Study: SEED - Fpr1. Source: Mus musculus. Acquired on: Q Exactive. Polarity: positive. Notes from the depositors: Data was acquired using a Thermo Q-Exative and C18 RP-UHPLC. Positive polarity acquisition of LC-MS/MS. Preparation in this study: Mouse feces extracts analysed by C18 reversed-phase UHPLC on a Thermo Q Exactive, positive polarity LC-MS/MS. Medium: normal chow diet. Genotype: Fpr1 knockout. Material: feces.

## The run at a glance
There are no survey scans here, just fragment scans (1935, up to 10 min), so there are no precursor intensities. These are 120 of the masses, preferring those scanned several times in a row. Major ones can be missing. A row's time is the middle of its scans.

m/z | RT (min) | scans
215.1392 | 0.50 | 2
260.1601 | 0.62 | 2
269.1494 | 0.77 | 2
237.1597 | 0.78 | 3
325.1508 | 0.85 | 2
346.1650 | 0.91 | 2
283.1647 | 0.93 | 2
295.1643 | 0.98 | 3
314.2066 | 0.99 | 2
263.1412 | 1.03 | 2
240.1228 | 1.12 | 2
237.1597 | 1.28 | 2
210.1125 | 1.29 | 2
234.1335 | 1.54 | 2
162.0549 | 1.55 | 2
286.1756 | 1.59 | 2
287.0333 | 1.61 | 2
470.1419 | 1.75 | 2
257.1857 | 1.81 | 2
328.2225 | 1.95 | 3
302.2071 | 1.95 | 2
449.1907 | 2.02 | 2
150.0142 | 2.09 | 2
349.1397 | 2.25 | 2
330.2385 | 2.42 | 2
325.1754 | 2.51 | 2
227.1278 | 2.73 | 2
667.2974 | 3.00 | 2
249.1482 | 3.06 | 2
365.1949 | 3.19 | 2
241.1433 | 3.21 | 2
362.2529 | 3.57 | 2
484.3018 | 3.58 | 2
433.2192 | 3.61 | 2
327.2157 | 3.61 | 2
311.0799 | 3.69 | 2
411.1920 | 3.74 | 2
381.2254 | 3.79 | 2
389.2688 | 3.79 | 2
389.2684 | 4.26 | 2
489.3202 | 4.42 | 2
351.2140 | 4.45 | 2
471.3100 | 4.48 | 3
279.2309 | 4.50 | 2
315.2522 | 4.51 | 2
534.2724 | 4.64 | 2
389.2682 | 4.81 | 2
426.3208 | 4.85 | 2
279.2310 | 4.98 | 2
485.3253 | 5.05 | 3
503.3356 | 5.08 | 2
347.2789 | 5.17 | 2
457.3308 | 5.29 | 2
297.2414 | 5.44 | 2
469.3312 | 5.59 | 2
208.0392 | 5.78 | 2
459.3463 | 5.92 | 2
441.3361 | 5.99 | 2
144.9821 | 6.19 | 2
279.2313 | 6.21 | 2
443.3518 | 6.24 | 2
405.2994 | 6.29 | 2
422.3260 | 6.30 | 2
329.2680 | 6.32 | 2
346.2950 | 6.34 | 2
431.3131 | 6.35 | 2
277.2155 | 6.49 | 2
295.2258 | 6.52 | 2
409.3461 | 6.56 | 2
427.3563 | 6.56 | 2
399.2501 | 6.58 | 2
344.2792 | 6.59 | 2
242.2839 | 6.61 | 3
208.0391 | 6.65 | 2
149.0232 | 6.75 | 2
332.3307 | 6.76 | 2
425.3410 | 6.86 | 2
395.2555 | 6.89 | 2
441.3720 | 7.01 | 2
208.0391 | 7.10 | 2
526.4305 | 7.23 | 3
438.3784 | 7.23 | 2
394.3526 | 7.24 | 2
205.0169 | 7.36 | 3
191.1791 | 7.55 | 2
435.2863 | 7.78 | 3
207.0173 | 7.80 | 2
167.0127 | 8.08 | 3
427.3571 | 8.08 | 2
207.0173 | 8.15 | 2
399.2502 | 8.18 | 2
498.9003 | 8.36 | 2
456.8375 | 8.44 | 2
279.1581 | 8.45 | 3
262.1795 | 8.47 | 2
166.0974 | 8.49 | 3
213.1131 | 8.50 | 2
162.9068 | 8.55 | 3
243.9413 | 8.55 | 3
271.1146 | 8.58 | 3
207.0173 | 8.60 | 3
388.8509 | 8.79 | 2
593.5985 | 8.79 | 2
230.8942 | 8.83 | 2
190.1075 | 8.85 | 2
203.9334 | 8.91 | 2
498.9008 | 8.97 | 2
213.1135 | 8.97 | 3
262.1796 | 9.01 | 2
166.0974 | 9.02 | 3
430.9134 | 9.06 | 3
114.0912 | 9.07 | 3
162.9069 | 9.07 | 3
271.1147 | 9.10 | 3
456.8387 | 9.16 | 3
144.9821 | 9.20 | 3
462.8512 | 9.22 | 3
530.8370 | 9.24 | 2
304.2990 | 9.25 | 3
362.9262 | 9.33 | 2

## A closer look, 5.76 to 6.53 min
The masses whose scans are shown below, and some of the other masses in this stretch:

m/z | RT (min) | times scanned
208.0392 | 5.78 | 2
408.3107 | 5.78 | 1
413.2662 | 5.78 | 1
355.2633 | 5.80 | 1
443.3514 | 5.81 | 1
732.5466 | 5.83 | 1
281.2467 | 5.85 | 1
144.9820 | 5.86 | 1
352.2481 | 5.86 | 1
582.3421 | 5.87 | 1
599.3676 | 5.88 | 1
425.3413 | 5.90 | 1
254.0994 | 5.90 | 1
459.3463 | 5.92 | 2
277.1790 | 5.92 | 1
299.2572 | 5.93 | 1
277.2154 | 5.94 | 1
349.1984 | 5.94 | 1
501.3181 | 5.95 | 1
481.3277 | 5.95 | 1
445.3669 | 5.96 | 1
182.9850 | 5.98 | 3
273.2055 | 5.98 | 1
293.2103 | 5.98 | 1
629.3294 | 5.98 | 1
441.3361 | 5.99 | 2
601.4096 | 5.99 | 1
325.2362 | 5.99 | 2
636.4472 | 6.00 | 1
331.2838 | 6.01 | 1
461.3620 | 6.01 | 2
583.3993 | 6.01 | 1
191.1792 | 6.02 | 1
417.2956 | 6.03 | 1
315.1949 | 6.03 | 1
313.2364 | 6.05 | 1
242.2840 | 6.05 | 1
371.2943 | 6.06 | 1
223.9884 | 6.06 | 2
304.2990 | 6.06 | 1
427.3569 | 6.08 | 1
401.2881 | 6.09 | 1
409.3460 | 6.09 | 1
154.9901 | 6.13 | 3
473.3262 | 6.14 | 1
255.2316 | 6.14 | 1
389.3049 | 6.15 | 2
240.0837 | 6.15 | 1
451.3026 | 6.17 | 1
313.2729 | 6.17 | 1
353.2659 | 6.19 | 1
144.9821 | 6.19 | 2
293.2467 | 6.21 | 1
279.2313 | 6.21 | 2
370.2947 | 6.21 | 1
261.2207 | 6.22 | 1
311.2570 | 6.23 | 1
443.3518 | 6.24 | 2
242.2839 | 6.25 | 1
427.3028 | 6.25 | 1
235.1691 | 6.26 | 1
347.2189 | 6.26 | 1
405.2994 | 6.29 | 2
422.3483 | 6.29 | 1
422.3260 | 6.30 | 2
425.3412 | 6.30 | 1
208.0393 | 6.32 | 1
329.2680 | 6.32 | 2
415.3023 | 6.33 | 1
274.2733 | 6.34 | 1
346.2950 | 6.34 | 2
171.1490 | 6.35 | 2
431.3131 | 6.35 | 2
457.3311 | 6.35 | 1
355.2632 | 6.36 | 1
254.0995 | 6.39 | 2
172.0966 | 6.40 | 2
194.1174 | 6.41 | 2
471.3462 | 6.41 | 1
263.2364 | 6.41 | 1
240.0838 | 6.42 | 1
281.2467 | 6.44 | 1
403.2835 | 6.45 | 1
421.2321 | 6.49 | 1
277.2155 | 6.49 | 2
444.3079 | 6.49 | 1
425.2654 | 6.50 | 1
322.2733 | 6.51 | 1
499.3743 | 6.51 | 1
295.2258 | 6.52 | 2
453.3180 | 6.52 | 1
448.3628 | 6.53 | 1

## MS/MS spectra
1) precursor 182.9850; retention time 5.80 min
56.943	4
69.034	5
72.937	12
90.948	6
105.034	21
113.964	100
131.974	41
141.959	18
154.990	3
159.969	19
Reads as inorganic or metal-containing ion. (p = 0.80)

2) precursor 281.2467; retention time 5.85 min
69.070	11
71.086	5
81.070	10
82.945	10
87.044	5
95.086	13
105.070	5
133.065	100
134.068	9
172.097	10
The ion is C18H33O2+.

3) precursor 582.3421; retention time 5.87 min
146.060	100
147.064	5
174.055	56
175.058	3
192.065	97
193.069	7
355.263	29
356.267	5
Ion C34H48NO7+, likely [M+H]+ of C34H47NO7; structure open. (p = 0.96). Class: Steroids and steroid derivatives.
Assigned peaks: m/z 355.263 C24H35O2+; m/z 192.065 C10H10NO3+; m/z 174.055 C10H8NO2+; m/z 146.060 C9H8NO+
Structure candidates for C34H47NO7 [M+H]+, most likely first: CC(CCC(=O)O)C1CCC2C3C(O)CC4CC(OC(=O)CC5C(=O)Nc6ccccc65)CCC4(C)C3CC(O)C12C (in silico): 17%; other: 83%

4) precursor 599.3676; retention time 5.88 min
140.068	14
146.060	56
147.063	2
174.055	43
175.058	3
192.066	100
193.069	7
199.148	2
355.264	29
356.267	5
Comes out with scan 3, and together they fit one molecule, C34H47NO7, as [M+H]+ there and [M+NH4]+ here. That would make the ion C34H51N2O7+.
Assigned peaks: m/z 355.264 C24H35O2+; m/z 192.066 C10H10NO3+; m/z 174.055 C10H8NO2+; m/z 146.060 C9H8NO+
Structure candidates for C34H47NO7 [M+NH4]+, most likely first: CC(CCC(=O)O)C1CCC2C3C(O)CC4CC(OC(=O)CC5C(=O)Nc6ccccc65)CCC4(C)C3CC(O)C12C (in silico): 15%; other: 85%

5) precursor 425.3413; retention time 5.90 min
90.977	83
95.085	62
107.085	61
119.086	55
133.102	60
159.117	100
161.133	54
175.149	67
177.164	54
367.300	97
The ion is C29H45O2+. (p = 1.00).
Assigned peaks: m/z 367.300 C26H39O+; m/z 177.164 C13H21+; m/z 175.149 C13H19+; m/z 161.133 C12H17+; m/z 159.117 C12H15+; m/z 133.102 C10H13+; m/z 119.086 C9H11+; m/z 107.085 C8H11+; m/z 95.085 C7H11+

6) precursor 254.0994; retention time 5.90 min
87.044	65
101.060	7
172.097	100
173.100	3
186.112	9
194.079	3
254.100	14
[M+Na]+ of C10H17NO5; best candidate, uncertain: 2-[acetyl(2-acetyloxyethyl)amino]ethyl acetate, CC(=O)OCCN(CCOC(C)=O)C(C)=O. (p = 0.65). Class: Carboxylic acids and derivatives.
Assigned peaks: m/z 254.100 C10H17NNaO5+ precursor; m/z 186.112 C9H16NO3+; m/z 172.097 C8H14NO3+; m/z 101.060 C5H9O2+; m/z 87.044 C4H7O2+
Structure candidates for C10H17NO5 [M+Na]+, most likely first: 2-[acetyl(2-acetyloxyethyl)amino]ethyl acetate, CC(=O)OCCN(CCOC(C)=O)C(C)=O: 65%; other: 35%

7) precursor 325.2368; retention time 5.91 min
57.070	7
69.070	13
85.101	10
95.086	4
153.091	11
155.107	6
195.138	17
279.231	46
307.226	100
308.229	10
Ion C19H33O4+, likely [M+H]+ of C19H32O4; structure open. (p = 0.97).
Assigned peaks: m/z 307.226 C19H31O3+; m/z 279.231 C18H31O2+; m/z 195.138 C12H19O2+; m/z 155.107 C9H15O2+; m/z 153.091 C9H13O2+; m/z 95.086 C7H11+; m/z 85.101 C6H13+; m/z 69.070 C5H9+; m/z 57.070 C4H9+

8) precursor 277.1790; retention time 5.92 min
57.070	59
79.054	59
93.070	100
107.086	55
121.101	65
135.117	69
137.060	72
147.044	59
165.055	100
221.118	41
The ion is C17H25O3+. (p = 0.99).
Assigned peaks: m/z 221.118 C13H17O3+; m/z 165.055 C9H9O3+; m/z 147.044 C9H7O2+; m/z 137.060 C8H9O2+; m/z 135.117 C10H15+; m/z 121.101 C9H13+; m/z 107.086 C8H11+; m/z 93.070 C7H9+; m/z 79.054 C6H7+; m/z 57.070 C4H9+

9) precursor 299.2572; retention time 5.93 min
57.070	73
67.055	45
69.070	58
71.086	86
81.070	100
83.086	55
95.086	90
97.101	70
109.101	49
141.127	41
Ion C18H35O3+, likely [M+H]+ of C18H34O3; structure open. (p = 0.84). Class: Fatty Acyls.
Assigned peaks: m/z 141.127 C9H17O+; m/z 109.101 C8H13+; m/z 97.101 C7H13+; m/z 95.086 C7H11+; m/z 83.086 C6H11+; m/z 81.070 C6H9+; m/z 71.086 C5H11+; m/z 69.070 C5H9+; m/z 67.055 C5H7+; m/z 57.070 C4H9+

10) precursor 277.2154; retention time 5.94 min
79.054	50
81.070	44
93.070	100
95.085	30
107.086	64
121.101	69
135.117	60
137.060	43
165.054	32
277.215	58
The ion is C18H29O2+. (p = 1.00). Class: Fatty Acyls.
Assigned peaks: m/z 277.215 C18H29O2+ precursor; m/z 137.060 C8H9O2+; m/z 135.117 C10H15+; m/z 121.101 C9H13+; m/z 107.086 C8H11+; m/z 95.085 C7H11+; m/z 93.070 C7H9+; m/z 81.070 C6H9+; m/z 79.054 C6H7+

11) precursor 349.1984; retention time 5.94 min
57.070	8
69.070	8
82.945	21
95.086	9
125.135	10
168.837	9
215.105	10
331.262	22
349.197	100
The ion is C18H30NaO5+. Another ion of the same compound would help confirm this.

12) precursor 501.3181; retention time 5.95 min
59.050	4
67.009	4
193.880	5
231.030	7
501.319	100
Tentative composition C30H45O6+. This scan alone may not settle the call. (p = 0.75).
Assigned peaks: m/z 501.319 C30H45O6+ precursor; m/z 231.030 C12H7O5+; m/z 59.050 C3H7O+
Structure candidates for C30H44O6 [M+H]+, most likely first: C=C(C(=O)O)C1CCC2(C)C(C(=O)C=C3C4CC(C)(C)CCC4(C(=O)O)CCC32C)C1(C)CCCO: 5%; CC1CC(=O)C2(C)CCC3(C)C(=C2C1C)C(=O)C(O)C1C2(C)CCC(O)C(C)(C(=O)O)C2CCC13C: 3%; CC1CCC2(C(=O)O)CCC3(C)C(=CC(=O)C4C5(C)CCC(=O)C(C)(CO)C5CCC43C)C2C1(C)O: 3%; other: 89%

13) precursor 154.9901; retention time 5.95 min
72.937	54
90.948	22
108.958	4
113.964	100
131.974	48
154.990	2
Reads as inorganic or metal-containing ion. (p = 0.80)

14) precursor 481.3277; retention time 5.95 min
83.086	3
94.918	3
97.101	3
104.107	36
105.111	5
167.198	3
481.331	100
The ion is C29H46NaO4+. Another ion of the same compound would help confirm this.

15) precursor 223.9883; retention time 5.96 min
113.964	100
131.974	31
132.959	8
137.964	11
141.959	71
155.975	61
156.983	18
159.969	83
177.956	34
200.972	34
Reads as inorganic or metal-containing ion. (p = 0.80)

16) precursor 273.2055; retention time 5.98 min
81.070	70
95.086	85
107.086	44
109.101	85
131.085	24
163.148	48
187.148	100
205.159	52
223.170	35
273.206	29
A weak lead: FA 14:1;O2 methyl ester, C15H28O4, [M+H]+. (p = 0.54).
Assigned peaks: m/z 273.206 C15H29O4+ precursor; m/z 223.170 C14H23O2+; m/z 205.159 C14H21O+; m/z 187.148 C14H19+; m/z 163.148 C12H19+; m/z 131.085 C10H11+; m/z 109.101 C8H13+; m/z 107.086 C8H11+; m/z 95.086 C7H11+; m/z 81.070 C6H9+

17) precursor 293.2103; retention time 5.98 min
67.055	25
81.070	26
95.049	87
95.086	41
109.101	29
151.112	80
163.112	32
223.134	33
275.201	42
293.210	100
The ion is C18H29O3+. (p = 1.00).
Assigned peaks: m/z 293.210 C18H29O3+ precursor; m/z 275.201 C18H27O2+; m/z 223.134 C13H19O3+; m/z 163.112 C11H15O+; m/z 151.112 C10H15O+; m/z 109.101 C8H13+; m/z 95.086 C7H11+; m/z 95.049 C6H7O+; m/z 81.070 C6H9+; m/z 67.055 C5H7+

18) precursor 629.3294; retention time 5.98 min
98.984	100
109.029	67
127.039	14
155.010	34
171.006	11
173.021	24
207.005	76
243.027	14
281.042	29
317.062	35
Candidate ion formulas, none certain: C28H54O13P+ 0.70; C33H50NaO10+ 0.22. If right, neutral C28H53O13P, [M+H]+. Under C28H54O13P+: fragment formulas: 317.062 C9H18O10P+, 281.042 C9H14O8P+, 243.027 C6H12O8P+, 207.005 C6H8O6P+, 173.021 C3H10O6P+, 171.006 C3H8O6P+, 155.010 C3H8O5P+, 127.039 C6H7O3+, 109.029 C6H5O2+, 98.984 H4O4P+.

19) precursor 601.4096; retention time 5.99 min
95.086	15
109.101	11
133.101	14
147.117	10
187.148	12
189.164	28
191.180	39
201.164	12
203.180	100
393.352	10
The ion is C36H57O7+. (p = 0.99). Class: Prenol lipids.
Assigned peaks: m/z 393.352 C29H45+; m/z 203.180 C15H23+; m/z 201.164 C15H21+; m/z 191.180 C14H23+; m/z 189.164 C14H21+; m/z 187.148 C14H19+; m/z 147.117 C11H15+; m/z 133.101 C10H13+; m/z 109.101 C8H13+; m/z 95.086 C7H11+
Structure candidates, most likely first: CC1(C)CCC2(C(=O)OC3OC(CO)C(O)C(O)C3O)CCC3(C)C(=CCC4C5(C)CCC(O)C(C)(C)C5CCC43C)C2C1 as [M+H-H2O]+: 26%; Vitalboside A, CC1(C)CCC2(C(=O)O)CCC3(C)C(=CCC4C5(C)CCC(OC6OC(CO)C(O)C(O)C6O)C(C)(C)C5CCC43C)C2C1 as [M+H-H2O]+: 3%; CC1(C)CCC2(C(=O)O)C(O)CC3(C)C(=CCC4C5(C)CCC(OC(=O)CC(C)(C)C(=O)O)C(C)(C)C5CCC43C)C2C1 as [M+H]+: 3%; other: 68%

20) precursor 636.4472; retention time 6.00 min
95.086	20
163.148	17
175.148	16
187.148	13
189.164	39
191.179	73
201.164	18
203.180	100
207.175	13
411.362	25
C36H58O8, [M+NH4]+: CC12CCC3(C(=O)OC4OC(CO)C(O)C(O)C4O)CCC(C)(C)CC3C1=CCC1C3(C)CCC(O)C(C)(C)C3CCC12C or an isomer (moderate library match). Compound class: Prenol lipids.
Assigned peaks: m/z 203.180 C15H23+; m/z 201.164 C15H21+; m/z 191.179 C14H23+; m/z 189.164 C14H21+; m/z 175.148 C13H19+; m/z 163.148 C12H19+; m/z 95.086 C7H11+

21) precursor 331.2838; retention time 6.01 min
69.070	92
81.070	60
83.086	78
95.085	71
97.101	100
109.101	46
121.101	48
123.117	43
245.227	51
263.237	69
Ion C19H39O4+, likely [M+H]+ of C19H38O4; structure open. (p = 1.00). Class: Fatty Acyls.
Assigned peaks: m/z 263.237 C18H31O+; m/z 245.227 C18H29+; m/z 123.117 C9H15+; m/z 121.101 C9H13+; m/z 109.101 C8H13+; m/z 97.101 C7H13+; m/z 95.085 C7H11+; m/z 83.086 C6H11+; m/z 81.070 C6H9+; m/z 69.070 C5H9+
Structure candidates for C19H38O4 [M+H]+, most likely first: methyl 9,18-dihydroxyoctadecanoate, COC(=O)CCCCCCCC(O)CCCCCCCCCO: 18%; methyl 10,18-dihydroxyoctadecanoate, COC(=O)CCCCCCCCC(O)CCCCCCCCO: 16%; methyl 9,10-dihydroxyoctadecanoate, CCCCCCCCC(O)C(O)CCCCCCCC(=O)OC: 4%; other: 62%

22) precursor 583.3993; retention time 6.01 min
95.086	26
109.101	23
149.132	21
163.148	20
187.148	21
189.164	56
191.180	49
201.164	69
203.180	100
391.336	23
Comes out with scan 20, and together they fit one molecule, C36H58O8, as [M+NH4]+ there and [M+H-2H2O]+ here. That would make the ion C36H55O6+.
Assigned peaks: m/z 391.336 C29H43+; m/z 203.180 C15H23+; m/z 201.164 C15H21+; m/z 191.180 C14H23+; m/z 189.164 C14H21+; m/z 187.148 C14H19+; m/z 163.148 C12H19+; m/z 149.132 C11H17+; m/z 109.101 C8H13+; m/z 95.086 C7H11+

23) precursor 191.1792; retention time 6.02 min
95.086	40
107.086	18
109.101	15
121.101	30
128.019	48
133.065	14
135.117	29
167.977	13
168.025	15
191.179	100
Tentative composition C14H23+. (p = 0.81).
Assigned peaks: m/z 191.179 C14H23+ precursor; m/z 135.117 C10H15+; m/z 121.101 C9H13+; m/z 109.101 C8H13+; m/z 107.086 C8H11+; m/z 95.086 C7H11+

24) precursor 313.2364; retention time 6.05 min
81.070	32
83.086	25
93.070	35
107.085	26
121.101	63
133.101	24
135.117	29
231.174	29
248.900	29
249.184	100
Tentatively dimethyl (E)-hexadec-7-enedioate, COC(=O)CCCCCC=CCCCCCCCC(=O)OC or a related isomer (C18H32O4, [M+H]+). (p = 0.50).
Assigned peaks: m/z 249.184 C16H25O2+; m/z 231.174 C16H23O+; m/z 135.117 C10H15+; m/z 133.101 C10H13+; m/z 121.101 C9H13+; m/z 107.085 C8H11+; m/z 93.070 C7H9+; m/z 83.086 C6H11+; m/z 81.070 C6H9+
Structure candidates for C18H32O4 [M+H]+, most likely first: dimethyl (E)-hexadec-7-enedioate, COC(=O)CCCCCC=CCCCCCCCC(=O)OC: 35%; other: 65%

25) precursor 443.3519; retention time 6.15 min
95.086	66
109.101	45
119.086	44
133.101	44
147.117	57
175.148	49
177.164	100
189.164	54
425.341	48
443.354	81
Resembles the [M+H]+ spectrum of 22-Hydoxy-2-hopen-1-one (CC(C)(O)C1CCC2(C)C1CCC1(C)C2CCC2C3(C)C(=O)C=CC(C)(C)C3CCC21C, m/z 441.3727); the precursor differs by +O -CH2. Formula C29H46O3, [M+H]+. The link is tentative.
Assigned peaks: m/z 443.354 C29H47O3+ precursor; m/z 425.341 C29H45O2+; m/z 189.164 C14H21+; m/z 177.164 C13H21+; m/z 175.148 C13H19+; m/z 147.117 C11H15+; m/z 133.101 C10H13+; m/z 119.086 C9H11+; m/z 109.101 C8H13+; m/z 95.086 C7H11+

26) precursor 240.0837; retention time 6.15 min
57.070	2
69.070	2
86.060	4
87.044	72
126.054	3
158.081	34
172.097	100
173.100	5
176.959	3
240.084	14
Ion C9H15NNaO5+, likely [M+Na]+ of C9H15NO5; structure open. Another ion of the same compound would help confirm this. (p = 0.80).
Assigned peaks: m/z 240.084 C9H15NNaO5+ precursor; m/z 172.097 C8H14NO3+; m/z 158.081 C7H12NO3+; m/z 87.044 C4H7O2+

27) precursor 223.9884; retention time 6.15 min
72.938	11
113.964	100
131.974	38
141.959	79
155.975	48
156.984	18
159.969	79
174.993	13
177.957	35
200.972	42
Reads as inorganic or metal-containing ion. (p = 0.80)

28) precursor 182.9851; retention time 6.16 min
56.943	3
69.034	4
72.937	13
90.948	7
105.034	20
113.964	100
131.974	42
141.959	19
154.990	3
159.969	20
Reads as inorganic or metal-containing ion. (p = 0.80)

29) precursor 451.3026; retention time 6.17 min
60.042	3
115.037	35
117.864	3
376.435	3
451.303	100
The ion is C24H44NaO6+. (p = 0.92).
Assigned peaks: m/z 451.303 C24H44NaO6+ precursor; m/z 115.037 C3H8NaO3+
Structure candidates for C24H44O6 [M+Na]+, most likely first: Triheptanoin, CCCCCCC(=O)OCC(COC(=O)CCCCCC)OC(=O)CCCCCC: 34%; Sorbitan monooleate, CCCCCCCCC=CCCCCCCCC(=O)OCC(O)C1OCC(O)C1O: 7%; Stearolac, CCCCCCCCCCCCCCCCCC(=O)OC(C)C(=O)OC(C)C(=O)O: 4%; other: 55%

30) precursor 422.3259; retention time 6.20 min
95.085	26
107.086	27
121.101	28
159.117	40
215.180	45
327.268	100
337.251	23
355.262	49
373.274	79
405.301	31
Tentatively methyl (3alpha)-3-hydroxy-12-oxocholan-24-oate, COC(=O)CCC(C)C1CCC2C3CCC4CC(O)CCC4(C)C3CC(=O)C12C or a related isomer (C25H40O4, [M+NH4]+). (p = 0.63). Class: Steroids and steroid derivatives.
Assigned peaks: m/z 405.301 C25H41O4+; m/z 373.274 C24H37O3+; m/z 355.262 C24H35O2+; m/z 327.268 C23H35O+; m/z 215.180 C16H23+; m/z 159.117 C12H15+; m/z 121.101 C9H13+; m/z 107.086 C8H11+; m/z 95.085 C7H11+
Structure candidates for C25H40O4 [M+NH4]+, most likely first: methyl (3alpha)-3-hydroxy-12-oxocholan-24-oate, COC(=O)CCC(C)C1CCC2C3CCC4CC(O)CCC4(C)C3CC(=O)C12C: 14%; COC(=O)CCC(C)C1CCC2C3CCC4CCCCC4(C)C3C(O)C(=O)C12C: 8%; CCC1C(=O)C2C3CCC(C(C)C(=O)OC)C3(C)CCC2C2(C)CCC(O)CC12: 3%; COC1CCC2(C)C(CCC3C2CC(=O)C2(C)C(C(C)CCC(=O)O)CCC32)C1: 3%; other: 72%

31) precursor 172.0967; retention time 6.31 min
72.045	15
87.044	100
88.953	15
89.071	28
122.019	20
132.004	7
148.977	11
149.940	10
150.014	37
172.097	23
Tentative composition C8H14NO3+.

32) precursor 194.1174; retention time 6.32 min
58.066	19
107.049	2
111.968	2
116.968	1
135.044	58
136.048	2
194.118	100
[M]+ of C11H16NO2; best candidate, uncertain: (4-carboxyphenyl)methyl-trimethylazanium, C[N+](C)(C)Cc1ccc(C(=O)O)cc1. (p = 0.58).
Assigned peaks: m/z 194.118 C11H16NO2+ precursor; m/z 135.044 C8H7O2+; m/z 58.066 C3H8N+
Structure candidates for C11H16NO2 [M]+, most likely first: (4-carboxyphenyl)methyl-trimethylazanium, C[N+](C)(C)Cc1ccc(C(=O)O)cc1: 58%; (3-carboxyphenyl)methyl-trimethylazanium, C[N+](C)(C)Cc1cccc(C(=O)O)c1: 6%; other: 36%

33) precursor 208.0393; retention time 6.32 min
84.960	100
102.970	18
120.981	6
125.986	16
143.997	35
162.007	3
Likely calcium adduct ion: CaC7H10N3O2+. (p = 0.80)

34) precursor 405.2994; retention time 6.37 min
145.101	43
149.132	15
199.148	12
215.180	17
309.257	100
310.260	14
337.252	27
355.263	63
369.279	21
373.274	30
Elutes with scan 30, and the two masses fit one molecule, C25H40O4, as [M+NH4]+ there and [M+H]+ here. Level 2: methyl (3alpha)-3-hydroxy-12-oxocholan-24-oate | C25H40O4 | [M+H]+ | COC(=O)CCC(C)C1CCC2C3CCC4CC(O)CCC4(C)C3CC(=O)C12C. (Steroids and steroid derivatives).
Assigned peaks: m/z 373.274 C24H37O3+; m/z 369.279 C25H37O2+; m/z 355.263 C24H35O2+; m/z 337.252 C24H33O+; m/z 309.257 C23H33+; m/z 215.180 C16H23+; m/z 199.148 C15H19+; m/z 149.132 C11H17+; m/z 145.101 C11H13+

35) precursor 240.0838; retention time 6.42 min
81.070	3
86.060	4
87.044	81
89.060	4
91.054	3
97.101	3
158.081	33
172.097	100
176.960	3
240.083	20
Ion C9H15NNaO5+, likely [M+Na]+ of C9H15NO5; structure open. Another ion of the same compound would help confirm this. (p = 0.82).
Assigned peaks: m/z 240.083 C9H15NNaO5+ precursor; m/z 172.097 C8H14NO3+; m/z 158.081 C7H12NO3+; m/z 87.044 C4H7O2+

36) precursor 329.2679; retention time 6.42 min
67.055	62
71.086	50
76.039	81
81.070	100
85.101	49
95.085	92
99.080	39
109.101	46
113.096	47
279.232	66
A weak lead: FA 18:1;O2 methyl ester, C19H36O4, [M+H]+. (p = 0.58).
Assigned peaks: m/z 279.232 C18H31O2+; m/z 113.096 C7H13O+; m/z 109.101 C8H13+; m/z 99.080 C6H11O+; m/z 95.085 C7H11+; m/z 85.101 C6H13+; m/z 81.070 C6H9+; m/z 71.086 C5H11+; m/z 67.055 C5H7+

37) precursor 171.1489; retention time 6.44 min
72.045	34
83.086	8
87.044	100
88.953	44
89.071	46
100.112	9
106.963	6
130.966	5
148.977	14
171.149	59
Ion C9H19N2O+, likely [M+H]+ of C9H18N2O; structure open. Much of the strong signal is not assigned to this ion.

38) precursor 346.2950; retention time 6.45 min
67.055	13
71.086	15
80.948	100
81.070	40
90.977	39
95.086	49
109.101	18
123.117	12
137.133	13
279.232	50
Comes out with scan 36, and together they fit one molecule, C19H36O4, as [M+H]+ there and [M+NH4]+ here. So this ion is probably C19H40NO4+.
Assigned peaks: m/z 279.232 C18H31O2+; m/z 137.133 C10H17+; m/z 123.117 C9H15+; m/z 109.101 C8H13+; m/z 95.086 C7H11+; m/z 81.070 C6H9+; m/z 71.086 C5H11+; m/z 67.055 C5H7+

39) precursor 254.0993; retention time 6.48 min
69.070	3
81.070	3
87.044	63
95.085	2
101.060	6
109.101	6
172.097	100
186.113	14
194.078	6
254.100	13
[M+Na]+ of C10H17NO5; best candidate, uncertain: 2-[acetyl(2-acetyloxyethyl)amino]ethyl acetate, CC(=O)OCCN(CCOC(C)=O)C(C)=O. (p = 0.64). Class: Carboxylic acids and derivatives.
Assigned peaks: m/z 254.100 C10H17NNaO5+ precursor; m/z 194.078 C8H13NNaO3+; m/z 186.113 C9H16NO3+; m/z 172.097 C8H14NO3+; m/z 109.101 C8H13+; m/z 101.060 C5H9O2+; m/z 87.044 C4H7O2+
Structure candidates for C10H17NO5 [M+Na]+, most likely first: 2-[acetyl(2-acetyloxyethyl)amino]ethyl acetate, CC(=O)OCCN(CCOC(C)=O)C(C)=O: 64%; other: 36%

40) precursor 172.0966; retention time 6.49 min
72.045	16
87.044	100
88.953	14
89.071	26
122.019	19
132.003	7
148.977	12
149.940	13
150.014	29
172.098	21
Tentative composition C8H14NO3+. (p = 0.72).
Assigned peaks: m/z 172.098 C8H14NO3+ precursor; m/z 87.044 C4H7O2+; m/z 72.045 C3H6NO+

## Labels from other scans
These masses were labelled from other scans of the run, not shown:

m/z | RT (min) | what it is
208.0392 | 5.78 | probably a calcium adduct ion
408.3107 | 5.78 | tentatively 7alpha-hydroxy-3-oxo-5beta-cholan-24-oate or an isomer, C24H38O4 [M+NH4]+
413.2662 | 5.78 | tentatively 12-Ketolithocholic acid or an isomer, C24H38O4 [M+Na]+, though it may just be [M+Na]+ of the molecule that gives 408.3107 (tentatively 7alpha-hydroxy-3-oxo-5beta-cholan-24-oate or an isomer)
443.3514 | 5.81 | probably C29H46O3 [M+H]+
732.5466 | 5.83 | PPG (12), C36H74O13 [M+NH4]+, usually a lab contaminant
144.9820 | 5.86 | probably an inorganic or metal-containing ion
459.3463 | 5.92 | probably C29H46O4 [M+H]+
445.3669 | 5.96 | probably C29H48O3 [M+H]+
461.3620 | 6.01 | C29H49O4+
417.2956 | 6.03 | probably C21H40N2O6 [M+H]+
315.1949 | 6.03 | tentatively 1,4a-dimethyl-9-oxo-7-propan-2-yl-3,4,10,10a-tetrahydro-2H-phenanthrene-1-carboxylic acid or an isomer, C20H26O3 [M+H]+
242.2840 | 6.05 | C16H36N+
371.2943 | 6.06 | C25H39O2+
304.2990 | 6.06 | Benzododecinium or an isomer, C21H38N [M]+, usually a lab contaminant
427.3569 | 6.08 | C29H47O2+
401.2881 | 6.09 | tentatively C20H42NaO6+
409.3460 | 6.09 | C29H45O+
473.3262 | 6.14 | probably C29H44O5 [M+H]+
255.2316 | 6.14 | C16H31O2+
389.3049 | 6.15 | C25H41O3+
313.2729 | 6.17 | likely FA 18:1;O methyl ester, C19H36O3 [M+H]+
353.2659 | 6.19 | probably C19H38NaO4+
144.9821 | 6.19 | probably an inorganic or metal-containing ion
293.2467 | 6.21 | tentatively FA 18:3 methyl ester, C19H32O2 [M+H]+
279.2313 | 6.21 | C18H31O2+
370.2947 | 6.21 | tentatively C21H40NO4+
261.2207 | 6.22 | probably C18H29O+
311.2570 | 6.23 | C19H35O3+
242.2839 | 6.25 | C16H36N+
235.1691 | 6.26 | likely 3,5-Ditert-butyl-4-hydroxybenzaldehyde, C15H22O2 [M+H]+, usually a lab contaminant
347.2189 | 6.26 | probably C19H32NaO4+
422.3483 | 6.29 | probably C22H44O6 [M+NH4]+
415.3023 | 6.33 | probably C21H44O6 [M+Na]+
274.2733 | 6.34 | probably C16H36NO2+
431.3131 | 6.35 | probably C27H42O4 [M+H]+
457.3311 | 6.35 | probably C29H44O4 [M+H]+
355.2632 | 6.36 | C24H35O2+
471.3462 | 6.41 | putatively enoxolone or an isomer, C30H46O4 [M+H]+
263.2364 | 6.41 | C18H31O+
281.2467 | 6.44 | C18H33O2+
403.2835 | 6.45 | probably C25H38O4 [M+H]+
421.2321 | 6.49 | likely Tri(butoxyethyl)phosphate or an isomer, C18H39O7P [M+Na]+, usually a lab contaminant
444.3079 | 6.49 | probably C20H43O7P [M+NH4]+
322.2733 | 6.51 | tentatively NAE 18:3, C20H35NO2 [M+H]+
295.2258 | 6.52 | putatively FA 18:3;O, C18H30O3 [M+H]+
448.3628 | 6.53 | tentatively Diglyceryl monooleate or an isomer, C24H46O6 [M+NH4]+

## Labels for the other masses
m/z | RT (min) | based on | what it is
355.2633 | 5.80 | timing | probably [M+H-2H2O]+ of the molecule that gives 408.3107 (tentatively 7alpha-hydroxy-3-oxo-5beta-cholan-24-oate or an isomer)
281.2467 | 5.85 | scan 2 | probably C18H33O2+
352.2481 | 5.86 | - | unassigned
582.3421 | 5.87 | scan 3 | probably C34H47NO7 [M+H]+
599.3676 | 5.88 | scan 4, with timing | probably [M+NH4]+ of the molecule that gives 582.3421 (C34H47NO7)
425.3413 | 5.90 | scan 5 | C29H45O2+
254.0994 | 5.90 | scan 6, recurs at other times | tentatively 2-[acetyl(2-acetyloxyethyl)amino]ethyl acetate, C10H17NO5 [M+Na]+, usually a lab contaminant (perhaps background, or a peak's tail)
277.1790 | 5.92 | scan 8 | C17H25O3+
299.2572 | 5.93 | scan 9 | probably C18H34O3 [M+H]+
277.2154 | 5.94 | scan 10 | C18H29O2+
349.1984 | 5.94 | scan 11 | probably C18H30NaO5+
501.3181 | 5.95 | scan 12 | tentatively C30H45O6+
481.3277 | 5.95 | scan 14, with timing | probably [M+Na]+ of the molecule that gives 459.3463 (C29H46O4)
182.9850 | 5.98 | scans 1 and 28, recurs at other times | probably an inorganic or metal-containing ion (perhaps background, or a peak's tail)
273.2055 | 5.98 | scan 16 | tentatively FA 14:1;O2 methyl ester, C15H28O4 [M+H]+
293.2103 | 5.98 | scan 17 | C18H29O3+
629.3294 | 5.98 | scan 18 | unassigned
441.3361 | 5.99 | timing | probably [M+H-H2O]+ of the molecule that gives 459.3463 (C29H46O4)
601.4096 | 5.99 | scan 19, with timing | probably [M+H-H2O]+ of the molecule that gives 636.4472 (C36H58O8)
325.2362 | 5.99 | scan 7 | probably C19H32O4 [M+H]+
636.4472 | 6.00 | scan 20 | tentatively CC1(C)CCC2(C(=O)OC3OC(CO)C(O)C(O)C3O)CCC3(C)C(=CCC4C5(C)CCC(O)C(C)(C)C5CCC43C)C2C1 or an isomer, C36H58O8 [M+NH4]+
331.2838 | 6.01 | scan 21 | probably C19H38O4 [M+H]+
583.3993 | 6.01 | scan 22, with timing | probably [M+H-2H2O]+ of the molecule that gives 636.4472 (C36H58O8)
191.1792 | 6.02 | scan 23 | tentatively C14H23+
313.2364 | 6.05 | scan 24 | tentatively dimethyl (E)-hexadec-7-enedioate or an isomer, C18H32O4 [M+H]+
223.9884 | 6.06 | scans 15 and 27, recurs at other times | probably an inorganic or metal-containing ion (perhaps background, or a peak's tail)
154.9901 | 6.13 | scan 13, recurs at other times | probably an inorganic or metal-containing ion (perhaps background, or a peak's tail)
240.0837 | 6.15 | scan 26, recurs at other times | probably C9H15NO5 [M+Na]+ (perhaps background, or a peak's tail)
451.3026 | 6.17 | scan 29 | C24H44NaO6+
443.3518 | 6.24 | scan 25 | probably C29H46O3 [M+H]+
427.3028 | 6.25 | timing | probably [M+Na]+ of the molecule that gives 422.3483 (C22H44O6)
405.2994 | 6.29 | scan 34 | putatively methyl (3alpha)-3-hydroxy-12-oxocholan-24-oate, C25H40O4 [M+H]+
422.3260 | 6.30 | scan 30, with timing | probably [M+NH4]+ of the molecule that gives 405.2994 (C25H40O4)
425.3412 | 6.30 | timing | probably [M+H-H2O]+ of the molecule that gives 443.3518 (C29H46O3)
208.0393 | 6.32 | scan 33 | probably a calcium adduct ion
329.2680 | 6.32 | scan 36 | tentatively FA 18:1;O2 methyl ester, C19H36O4 [M+H]+
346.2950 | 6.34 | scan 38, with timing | probably [M+NH4]+ of the molecule that gives 329.2680 (tentatively FA 18:1;O2 methyl ester)
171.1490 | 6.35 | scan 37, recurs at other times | probably C9H18N2O [M+H]+ (the spectrum may be mixed) (perhaps background, or a peak's tail)
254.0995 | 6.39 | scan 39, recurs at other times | tentatively 2-[acetyl(2-acetyloxyethyl)amino]ethyl acetate, C10H17NO5 [M+Na]+, usually a lab contaminant (perhaps background, or a peak's tail)
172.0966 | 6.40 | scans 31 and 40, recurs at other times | tentatively C8H14NO3+ (perhaps background, or a peak's tail)
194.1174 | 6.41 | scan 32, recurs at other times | tentatively (4-carboxyphenyl)methyl-trimethylazanium, C11H16NO2 [M]+, usually a lab contaminant (perhaps background, or a peak's tail)
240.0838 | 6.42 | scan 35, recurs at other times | probably C9H15NO5 [M+Na]+ (perhaps background, or a peak's tail)
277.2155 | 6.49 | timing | probably [M+H-H2O]+ of the molecule that gives 295.2258 (putatively FA 18:3;O)
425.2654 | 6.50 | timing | probably [M+Na]+ of the molecule that gives 403.2835 (C25H38O4)
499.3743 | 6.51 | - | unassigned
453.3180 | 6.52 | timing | probably [M+Na]+ of the molecule that gives 448.3628 (tentatively Diglyceryl monooleate or an isomer)

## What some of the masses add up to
- At 5.78 min, 2 masses probably come from one molecule, tentatively 7alpha-hydroxy-3-oxo-5beta-cholan-24-oate or an isomer (C24H38O4): 408.3107 [M+NH4]+ and 355.2633 [M+H-2H2O]+.
- At 5.87 min, 2 masses probably come from one molecule, C34H47NO7: 582.3421 [M+H]+ and 599.3676 [M+NH4]+.
- At 5.92 min, 3 masses probably come from one molecule, C29H46O4: 459.3463 [M+H]+, 481.3277 [M+Na]+ and 441.3361 [M+H-H2O]+.
- At 6.00 min, 3 masses probably come from one molecule, tentatively CC1(C)CCC2(C(=O)OC3OC(CO)C(O)C(O)C3O)CCC3(C)C(=CCC4C5(C)CCC(O)C(C)(C)C5CCC43C)C2C1 or an isomer (C36H58O8): 636.4472 [M+NH4]+, 601.4096 [M+H-H2O]+ and 583.3993 [M+H-2H2O]+.
- At 6.24 min, 2 masses probably come from one molecule, C29H46O3: 443.3518 [M+H]+ and 425.3412 [M+H-H2O]+.
- At 6.29 min, 2 masses probably come from one molecule, putatively methyl (3alpha)-3-hydroxy-12-oxocholan-24-oate (C25H40O4): 405.2994 [M+H]+ and 422.3260 [M+NH4]+.
- At 6.29 min, 2 masses probably come from one molecule, C22H44O6: 422.3483 [M+NH4]+ and 427.3028 [M+Na]+.
- At 6.32 min, 2 masses probably come from one molecule, tentatively FA 18:1;O2 methyl ester (C19H36O4): 329.2680 [M+H]+ and 346.2950 [M+NH4]+.
- At 6.45 min, 2 masses probably come from one molecule, C25H38O4: 403.2835 [M+H]+ and 425.2654 [M+Na]+.
- At 6.52 min, 2 masses probably come from one molecule, putatively FA 18:3;O (C18H30O3): 295.2258 [M+H]+ and 277.2155 [M+H-H2O]+.
- At 6.53 min, 2 masses probably come from one molecule, tentatively Diglyceryl monooleate or an isomer (C24H46O6): 448.3628 [M+NH4]+ and 453.3180 [M+Na]+.